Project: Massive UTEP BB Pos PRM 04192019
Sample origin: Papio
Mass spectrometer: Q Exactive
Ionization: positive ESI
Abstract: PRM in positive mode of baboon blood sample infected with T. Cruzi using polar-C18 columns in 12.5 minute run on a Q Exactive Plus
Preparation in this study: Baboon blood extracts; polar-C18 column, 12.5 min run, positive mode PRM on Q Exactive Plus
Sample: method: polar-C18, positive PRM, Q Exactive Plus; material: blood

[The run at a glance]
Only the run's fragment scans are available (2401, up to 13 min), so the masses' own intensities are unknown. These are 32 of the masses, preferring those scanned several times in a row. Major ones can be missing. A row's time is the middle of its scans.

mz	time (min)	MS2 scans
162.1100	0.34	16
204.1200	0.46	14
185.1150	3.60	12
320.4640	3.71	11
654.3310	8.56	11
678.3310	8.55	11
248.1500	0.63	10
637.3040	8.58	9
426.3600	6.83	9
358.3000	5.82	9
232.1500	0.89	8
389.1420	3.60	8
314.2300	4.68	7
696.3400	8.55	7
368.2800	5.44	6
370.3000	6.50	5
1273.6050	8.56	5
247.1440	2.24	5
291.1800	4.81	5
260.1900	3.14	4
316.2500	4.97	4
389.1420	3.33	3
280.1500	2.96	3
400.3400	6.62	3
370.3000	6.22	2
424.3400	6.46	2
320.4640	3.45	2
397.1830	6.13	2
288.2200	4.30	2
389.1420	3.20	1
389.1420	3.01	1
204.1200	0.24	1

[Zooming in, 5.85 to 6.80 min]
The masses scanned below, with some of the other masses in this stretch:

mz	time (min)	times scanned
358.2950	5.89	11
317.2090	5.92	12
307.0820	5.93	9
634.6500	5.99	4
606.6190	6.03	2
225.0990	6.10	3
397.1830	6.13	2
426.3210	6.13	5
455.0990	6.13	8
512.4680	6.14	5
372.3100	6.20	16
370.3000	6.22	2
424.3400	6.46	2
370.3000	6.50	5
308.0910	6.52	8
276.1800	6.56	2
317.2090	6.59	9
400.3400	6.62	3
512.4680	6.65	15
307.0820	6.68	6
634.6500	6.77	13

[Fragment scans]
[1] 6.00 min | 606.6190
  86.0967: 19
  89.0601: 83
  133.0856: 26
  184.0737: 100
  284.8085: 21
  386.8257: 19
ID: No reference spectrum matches. Formula: undetermined. Fragments with one fitting formula: 89.0601 C4H9O2+, 86.0967 C5H12N+. Often a marker: 89.0601 (polyethylene glycol unit); isomers are possible.

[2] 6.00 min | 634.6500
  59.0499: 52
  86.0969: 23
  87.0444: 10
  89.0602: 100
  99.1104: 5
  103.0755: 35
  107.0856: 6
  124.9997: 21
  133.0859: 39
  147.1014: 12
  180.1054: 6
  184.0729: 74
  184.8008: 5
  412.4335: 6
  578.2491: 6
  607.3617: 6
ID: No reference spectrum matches. Formula: undetermined. Fragments with one fitting formula: 89.0602 C4H9O2+, 87.0444 C4H7O2+, 86.0969 C5H12N+, 59.0499 C3H7O+. Often a marker: 89.0602 (polyethylene glycol unit); isomers are possible.

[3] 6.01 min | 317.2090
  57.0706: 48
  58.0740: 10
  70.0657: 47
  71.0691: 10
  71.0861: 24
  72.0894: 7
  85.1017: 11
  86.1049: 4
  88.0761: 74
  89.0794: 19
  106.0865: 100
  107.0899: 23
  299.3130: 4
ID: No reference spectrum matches. Formula: undetermined. Fragments with one fitting formula: 106.0865 C4H12NO2+, 88.0761 C4H10NO+, 85.1017 C6H13+, 71.0861 C5H11+, 70.0657 C4H8N+, 57.0706 C4H9+. Often a marker: 70.0657 (proline immonium); isomers are possible.

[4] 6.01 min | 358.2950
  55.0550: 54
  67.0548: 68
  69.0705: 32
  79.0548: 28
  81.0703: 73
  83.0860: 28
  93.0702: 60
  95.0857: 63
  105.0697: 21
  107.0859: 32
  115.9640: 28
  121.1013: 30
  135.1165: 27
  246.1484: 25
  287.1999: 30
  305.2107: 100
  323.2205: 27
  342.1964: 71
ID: Tentative composition C20H40NO4+. A better scan would help confirm this.
Peaks: 135.1165 C10H15+; 121.1013 C9H13+; 107.0859 C8H11+; 105.0697 C8H9+; 95.0857 C7H11+; 93.0702 C7H9+; 83.0860 C6H11+; 81.0703 C6H9+; 79.0548 C6H7+; 69.0705 C5H9+; 67.0548 C5H7+; 55.0550 C4H7+

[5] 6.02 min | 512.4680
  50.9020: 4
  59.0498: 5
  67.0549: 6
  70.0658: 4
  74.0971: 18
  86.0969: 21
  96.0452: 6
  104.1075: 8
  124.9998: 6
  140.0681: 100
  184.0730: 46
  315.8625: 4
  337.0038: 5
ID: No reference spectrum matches. Formula: undetermined. Fragments with one fitting formula: 104.1075 C5H14NO+, 86.0969 C5H12N+, 74.0971 C4H12N+, 67.0549 C5H7+.

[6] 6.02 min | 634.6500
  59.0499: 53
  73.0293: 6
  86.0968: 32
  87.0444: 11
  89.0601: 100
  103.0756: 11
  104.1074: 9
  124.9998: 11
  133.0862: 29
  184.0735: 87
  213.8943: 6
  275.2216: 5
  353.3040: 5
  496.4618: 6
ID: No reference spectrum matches. Formula: undetermined. Fragments with one fitting formula: 104.1074 C5H14NO+, 89.0601 C4H9O2+, 87.0444 C4H7O2+, 86.0968 C5H12N+, 73.0293 C3H5O2+, 59.0499 C3H7O+. Often a marker: 89.0601 (polyethylene glycol unit); isomers are possible.

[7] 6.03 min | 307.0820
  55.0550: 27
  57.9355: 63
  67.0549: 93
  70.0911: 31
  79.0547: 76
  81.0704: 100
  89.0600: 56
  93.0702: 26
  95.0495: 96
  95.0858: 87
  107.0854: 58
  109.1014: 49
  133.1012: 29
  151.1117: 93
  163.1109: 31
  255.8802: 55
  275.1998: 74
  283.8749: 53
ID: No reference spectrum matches. Tentative formulas, best first: C15H15O7+ 0.30. Fragments with one fitting formula: 109.1014 C8H13+, 95.0858 C7H11+, 93.0702 C7H9+, 89.0600 C4H9O2+, 81.0704 C6H9+, 79.0547 C6H7+, 67.0549 C5H7+, 55.0550 C4H7+. Often a marker: 89.0600 (polyethylene glycol unit); isomers are possible.

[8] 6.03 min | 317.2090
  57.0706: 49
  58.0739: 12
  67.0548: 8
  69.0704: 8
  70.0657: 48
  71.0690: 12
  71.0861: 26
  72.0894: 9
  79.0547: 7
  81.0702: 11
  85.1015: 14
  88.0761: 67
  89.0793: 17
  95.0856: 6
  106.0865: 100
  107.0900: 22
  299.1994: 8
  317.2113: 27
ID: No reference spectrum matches. Tentative formulas, best first: C15H29N2O5+ 0.38. Fragments with one fitting formula: 106.0865 C4H12NO2+, 95.0856 C7H11+, 88.0761 C4H10NO+, 85.1015 C6H13+, 81.0702 C6H9+, 79.0547 C6H7+, 71.0861 C5H11+, 70.0657 C4H8N+, 69.0704 C5H9+, 67.0548 C5H7+, 57.0706 C4H9+. Often a marker: 70.0657 (proline immonium); isomers are possible.

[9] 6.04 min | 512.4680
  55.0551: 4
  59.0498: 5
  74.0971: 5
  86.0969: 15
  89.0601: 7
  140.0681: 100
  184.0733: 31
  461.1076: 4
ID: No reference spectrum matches. Formula: undetermined. Fragments with one fitting formula: 89.0601 C4H9O2+, 86.0969 C5H12N+.

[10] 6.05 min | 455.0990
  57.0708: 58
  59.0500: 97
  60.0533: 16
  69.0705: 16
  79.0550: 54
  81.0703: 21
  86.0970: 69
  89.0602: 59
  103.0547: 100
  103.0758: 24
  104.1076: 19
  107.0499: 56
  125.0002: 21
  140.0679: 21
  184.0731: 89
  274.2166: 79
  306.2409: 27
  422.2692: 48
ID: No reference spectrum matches. Formula: undetermined. Fragments with one fitting formula: 104.1076 C5H14NO+, 103.0547 C8H7+, 89.0602 C4H9O2+, 86.0970 C5H12N+, 81.0703 C6H9+, 79.0550 C6H7+, 69.0705 C5H9+, 59.0500 C3H7O+, 57.0708 C4H9+. Often a marker: 104.1076 (choline), 89.0602 (polyethylene glycol unit); isomers are possible.

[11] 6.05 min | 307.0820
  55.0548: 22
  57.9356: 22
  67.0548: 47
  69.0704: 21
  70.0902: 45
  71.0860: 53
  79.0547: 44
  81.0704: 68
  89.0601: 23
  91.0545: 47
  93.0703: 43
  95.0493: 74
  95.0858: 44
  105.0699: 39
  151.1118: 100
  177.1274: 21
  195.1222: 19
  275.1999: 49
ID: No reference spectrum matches. Tentative formulas, best first: C15H15O7+ 0.50. Under C15H15O7+: fragments: 105.0699 C8H9+, 95.0858 C7H11+, 95.0493 C6H7O+, 93.0703 C7H9+, 91.0545 C7H7+, 89.0601 C4H9O2+, 81.0704 C6H9+, 79.0547 C6H7+, 69.0704 C5H9+, 67.0548 C5H7+, 55.0548 C4H7+.

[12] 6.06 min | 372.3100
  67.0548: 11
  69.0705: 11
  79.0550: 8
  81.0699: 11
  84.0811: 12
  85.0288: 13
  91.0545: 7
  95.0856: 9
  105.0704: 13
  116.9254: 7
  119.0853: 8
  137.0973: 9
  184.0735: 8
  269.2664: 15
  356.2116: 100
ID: Composition C21H42NO4+; not identified further. A better scan would help confirm this.

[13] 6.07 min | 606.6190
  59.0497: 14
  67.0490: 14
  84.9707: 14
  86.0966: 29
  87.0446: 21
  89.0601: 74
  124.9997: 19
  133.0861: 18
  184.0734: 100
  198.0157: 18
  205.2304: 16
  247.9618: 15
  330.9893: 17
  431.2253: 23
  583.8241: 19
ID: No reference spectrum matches. Formula: undetermined. Fragments with one fitting formula: 89.0601 C4H9O2+, 87.0446 C4H7O2+, 86.0966 C5H12N+, 59.0497 C3H7O+. Often a marker: 89.0601 (polyethylene glycol unit); isomers are possible.

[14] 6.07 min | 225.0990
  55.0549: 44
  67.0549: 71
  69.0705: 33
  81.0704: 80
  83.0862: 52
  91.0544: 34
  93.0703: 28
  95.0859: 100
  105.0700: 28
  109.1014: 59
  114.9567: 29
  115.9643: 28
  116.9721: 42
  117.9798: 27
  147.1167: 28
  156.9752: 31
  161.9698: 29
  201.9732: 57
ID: Reads as inorganic or metal-containing ion. A better scan would help confirm this.

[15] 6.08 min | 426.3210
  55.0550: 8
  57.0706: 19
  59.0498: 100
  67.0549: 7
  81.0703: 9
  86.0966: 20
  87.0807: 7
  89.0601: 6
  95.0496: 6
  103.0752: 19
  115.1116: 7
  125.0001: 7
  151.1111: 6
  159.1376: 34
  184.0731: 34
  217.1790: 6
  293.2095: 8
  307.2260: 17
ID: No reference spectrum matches. Formula: undetermined. Fragments with one fitting formula: 89.0601 C4H9O2+, 86.0966 C5H12N+, 81.0703 C6H9+, 67.0549 C5H7+, 59.0498 C3H7O+, 57.0706 C4H9+, 55.0550 C4H7+.

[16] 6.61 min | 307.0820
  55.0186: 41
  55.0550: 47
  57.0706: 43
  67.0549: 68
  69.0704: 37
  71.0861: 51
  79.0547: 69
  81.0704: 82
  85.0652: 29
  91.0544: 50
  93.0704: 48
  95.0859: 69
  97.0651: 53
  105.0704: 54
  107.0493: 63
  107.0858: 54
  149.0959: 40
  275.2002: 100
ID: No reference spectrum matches. Formula: undetermined. Fragments with one fitting formula: 107.0858 C8H11+, 105.0704 C8H9+, 95.0859 C7H11+, 93.0704 C7H9+, 91.0544 C7H7+, 81.0704 C6H9+, 79.0547 C6H7+, 71.0861 C5H11+, 69.0704 C5H9+, 67.0549 C5H7+, 57.0706 C4H9+, 55.0550 C4H7+, 55.0186 C3H3O+. Often a marker: 91.0544 (benzyl or tropylium); isomers are possible.

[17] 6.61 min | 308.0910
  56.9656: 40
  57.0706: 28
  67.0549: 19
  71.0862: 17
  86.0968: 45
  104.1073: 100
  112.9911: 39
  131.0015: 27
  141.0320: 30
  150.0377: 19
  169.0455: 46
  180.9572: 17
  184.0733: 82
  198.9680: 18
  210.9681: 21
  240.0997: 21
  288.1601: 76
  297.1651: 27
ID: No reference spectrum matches. Formula: undetermined. Fragments with one fitting formula: 104.1073 C5H14NO+, 86.0968 C5H12N+, 71.0862 C5H11+, 67.0549 C5H7+, 57.0706 C4H9+. Often a marker: 104.1073 (choline); isomers are possible.

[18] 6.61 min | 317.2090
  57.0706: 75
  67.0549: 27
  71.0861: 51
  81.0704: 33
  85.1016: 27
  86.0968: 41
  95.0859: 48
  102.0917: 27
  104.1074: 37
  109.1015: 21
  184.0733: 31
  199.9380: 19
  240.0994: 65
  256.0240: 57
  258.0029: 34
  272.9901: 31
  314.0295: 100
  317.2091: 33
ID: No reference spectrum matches. Formula: undetermined. Fragments with one fitting formula: 109.1015 C8H13+, 104.1074 C5H14NO+, 95.0859 C7H11+, 86.0968 C5H12N+, 85.1016 C6H13+, 81.0704 C6H9+, 71.0861 C5H11+, 67.0549 C5H7+, 57.0706 C4H9+. Often a marker: 104.1074 (choline); isomers are possible.

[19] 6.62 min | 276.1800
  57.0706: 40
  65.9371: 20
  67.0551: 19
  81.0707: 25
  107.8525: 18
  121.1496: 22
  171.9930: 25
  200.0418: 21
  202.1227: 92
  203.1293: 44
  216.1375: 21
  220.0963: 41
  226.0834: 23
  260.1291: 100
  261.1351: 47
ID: Tentative composition C13H26NO5+. A better scan would help confirm this.

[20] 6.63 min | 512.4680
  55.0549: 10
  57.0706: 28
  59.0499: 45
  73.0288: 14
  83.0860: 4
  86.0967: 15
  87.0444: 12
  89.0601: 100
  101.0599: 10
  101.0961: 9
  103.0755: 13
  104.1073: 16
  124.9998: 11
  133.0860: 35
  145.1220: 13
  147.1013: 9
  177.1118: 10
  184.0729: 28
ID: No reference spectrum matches. Formula: undetermined. Fragments with one fitting formula: 104.1073 C5H14NO+, 89.0601 C4H9O2+, 87.0444 C4H7O2+, 86.0967 C5H12N+, 73.0288 C3H5O2+, 59.0499 C3H7O+, 57.0706 C4H9+, 55.0549 C4H7+. Often a marker: 104.1073 (choline), 89.0601 (polyethylene glycol unit); isomers are possible.

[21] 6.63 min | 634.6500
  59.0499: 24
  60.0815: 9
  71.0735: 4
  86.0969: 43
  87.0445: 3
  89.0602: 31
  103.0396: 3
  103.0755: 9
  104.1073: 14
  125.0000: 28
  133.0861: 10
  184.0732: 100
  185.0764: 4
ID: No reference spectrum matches. Formula: undetermined. Fragments with one fitting formula: 104.1073 C5H14NO+, 89.0602 C4H9O2+, 86.0969 C5H12N+, 60.0815 C3H10N+, 59.0499 C3H7O+. Often a marker: 89.0602 (polyethylene glycol unit); isomers are possible.

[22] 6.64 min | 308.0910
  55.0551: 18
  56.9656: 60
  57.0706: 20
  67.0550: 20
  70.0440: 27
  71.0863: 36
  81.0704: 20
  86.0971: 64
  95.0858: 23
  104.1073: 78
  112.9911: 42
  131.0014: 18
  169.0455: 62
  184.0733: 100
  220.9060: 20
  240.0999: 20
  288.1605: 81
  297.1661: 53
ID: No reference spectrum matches. Formula: undetermined. Fragments with one fitting formula: 104.1073 C5H14NO+, 95.0858 C7H11+, 86.0971 C5H12N+, 81.0704 C6H9+, 71.0863 C5H11+, 67.0550 C5H7+, 57.0706 C4H9+, 55.0551 C4H7+. Often a marker: 104.1073 (choline); isomers are possible.

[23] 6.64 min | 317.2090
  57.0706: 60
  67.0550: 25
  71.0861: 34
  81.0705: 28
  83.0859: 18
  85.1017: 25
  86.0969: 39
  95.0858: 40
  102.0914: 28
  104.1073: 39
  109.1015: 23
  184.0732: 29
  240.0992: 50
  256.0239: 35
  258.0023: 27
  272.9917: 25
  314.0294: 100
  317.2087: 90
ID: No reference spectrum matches. Formula: undetermined. Fragments with one fitting formula: 109.1015 C8H13+, 104.1073 C5H14NO+, 95.0858 C7H11+, 86.0969 C5H12N+, 85.1017 C6H13+, 83.0859 C6H11+, 81.0705 C6H9+, 71.0861 C5H11+, 67.0550 C5H7+, 57.0706 C4H9+. Often a marker: 104.1073 (choline); isomers are possible.

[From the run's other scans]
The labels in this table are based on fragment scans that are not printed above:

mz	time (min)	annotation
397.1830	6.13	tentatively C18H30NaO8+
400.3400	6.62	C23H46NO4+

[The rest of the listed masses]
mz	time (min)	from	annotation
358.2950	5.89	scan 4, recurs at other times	tentatively C20H40NO4+ (perhaps background, or a peak's tail)
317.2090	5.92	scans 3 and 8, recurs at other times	unknown (perhaps background, or a peak's tail)
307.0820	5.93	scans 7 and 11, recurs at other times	unknown (perhaps background, or a peak's tail)
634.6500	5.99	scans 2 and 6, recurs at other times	unknown (perhaps background, or a peak's tail)
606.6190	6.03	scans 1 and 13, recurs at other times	unknown (perhaps background, or a peak's tail)
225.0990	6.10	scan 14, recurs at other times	probably an inorganic or metal-containing ion (perhaps background, or a peak's tail)
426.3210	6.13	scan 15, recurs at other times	unknown (perhaps background, or a peak's tail)
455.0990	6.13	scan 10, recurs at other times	unknown (perhaps background, or a peak's tail)
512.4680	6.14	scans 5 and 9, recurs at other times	unknown (perhaps background, or a peak's tail)
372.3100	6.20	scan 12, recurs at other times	probably C21H42NO4+ (perhaps background, or a peak's tail)
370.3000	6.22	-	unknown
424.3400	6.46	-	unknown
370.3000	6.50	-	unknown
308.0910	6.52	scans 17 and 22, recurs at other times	unknown (perhaps background, or a peak's tail)
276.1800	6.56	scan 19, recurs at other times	tentatively C13H26NO5+ (perhaps background, or a peak's tail)
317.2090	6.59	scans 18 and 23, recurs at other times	unknown (perhaps background, or a peak's tail)
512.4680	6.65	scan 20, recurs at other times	unknown (perhaps background, or a peak's tail)
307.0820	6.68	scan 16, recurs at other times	unknown (perhaps background, or a peak's tail)
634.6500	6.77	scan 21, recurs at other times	unknown (perhaps background, or a peak's tail)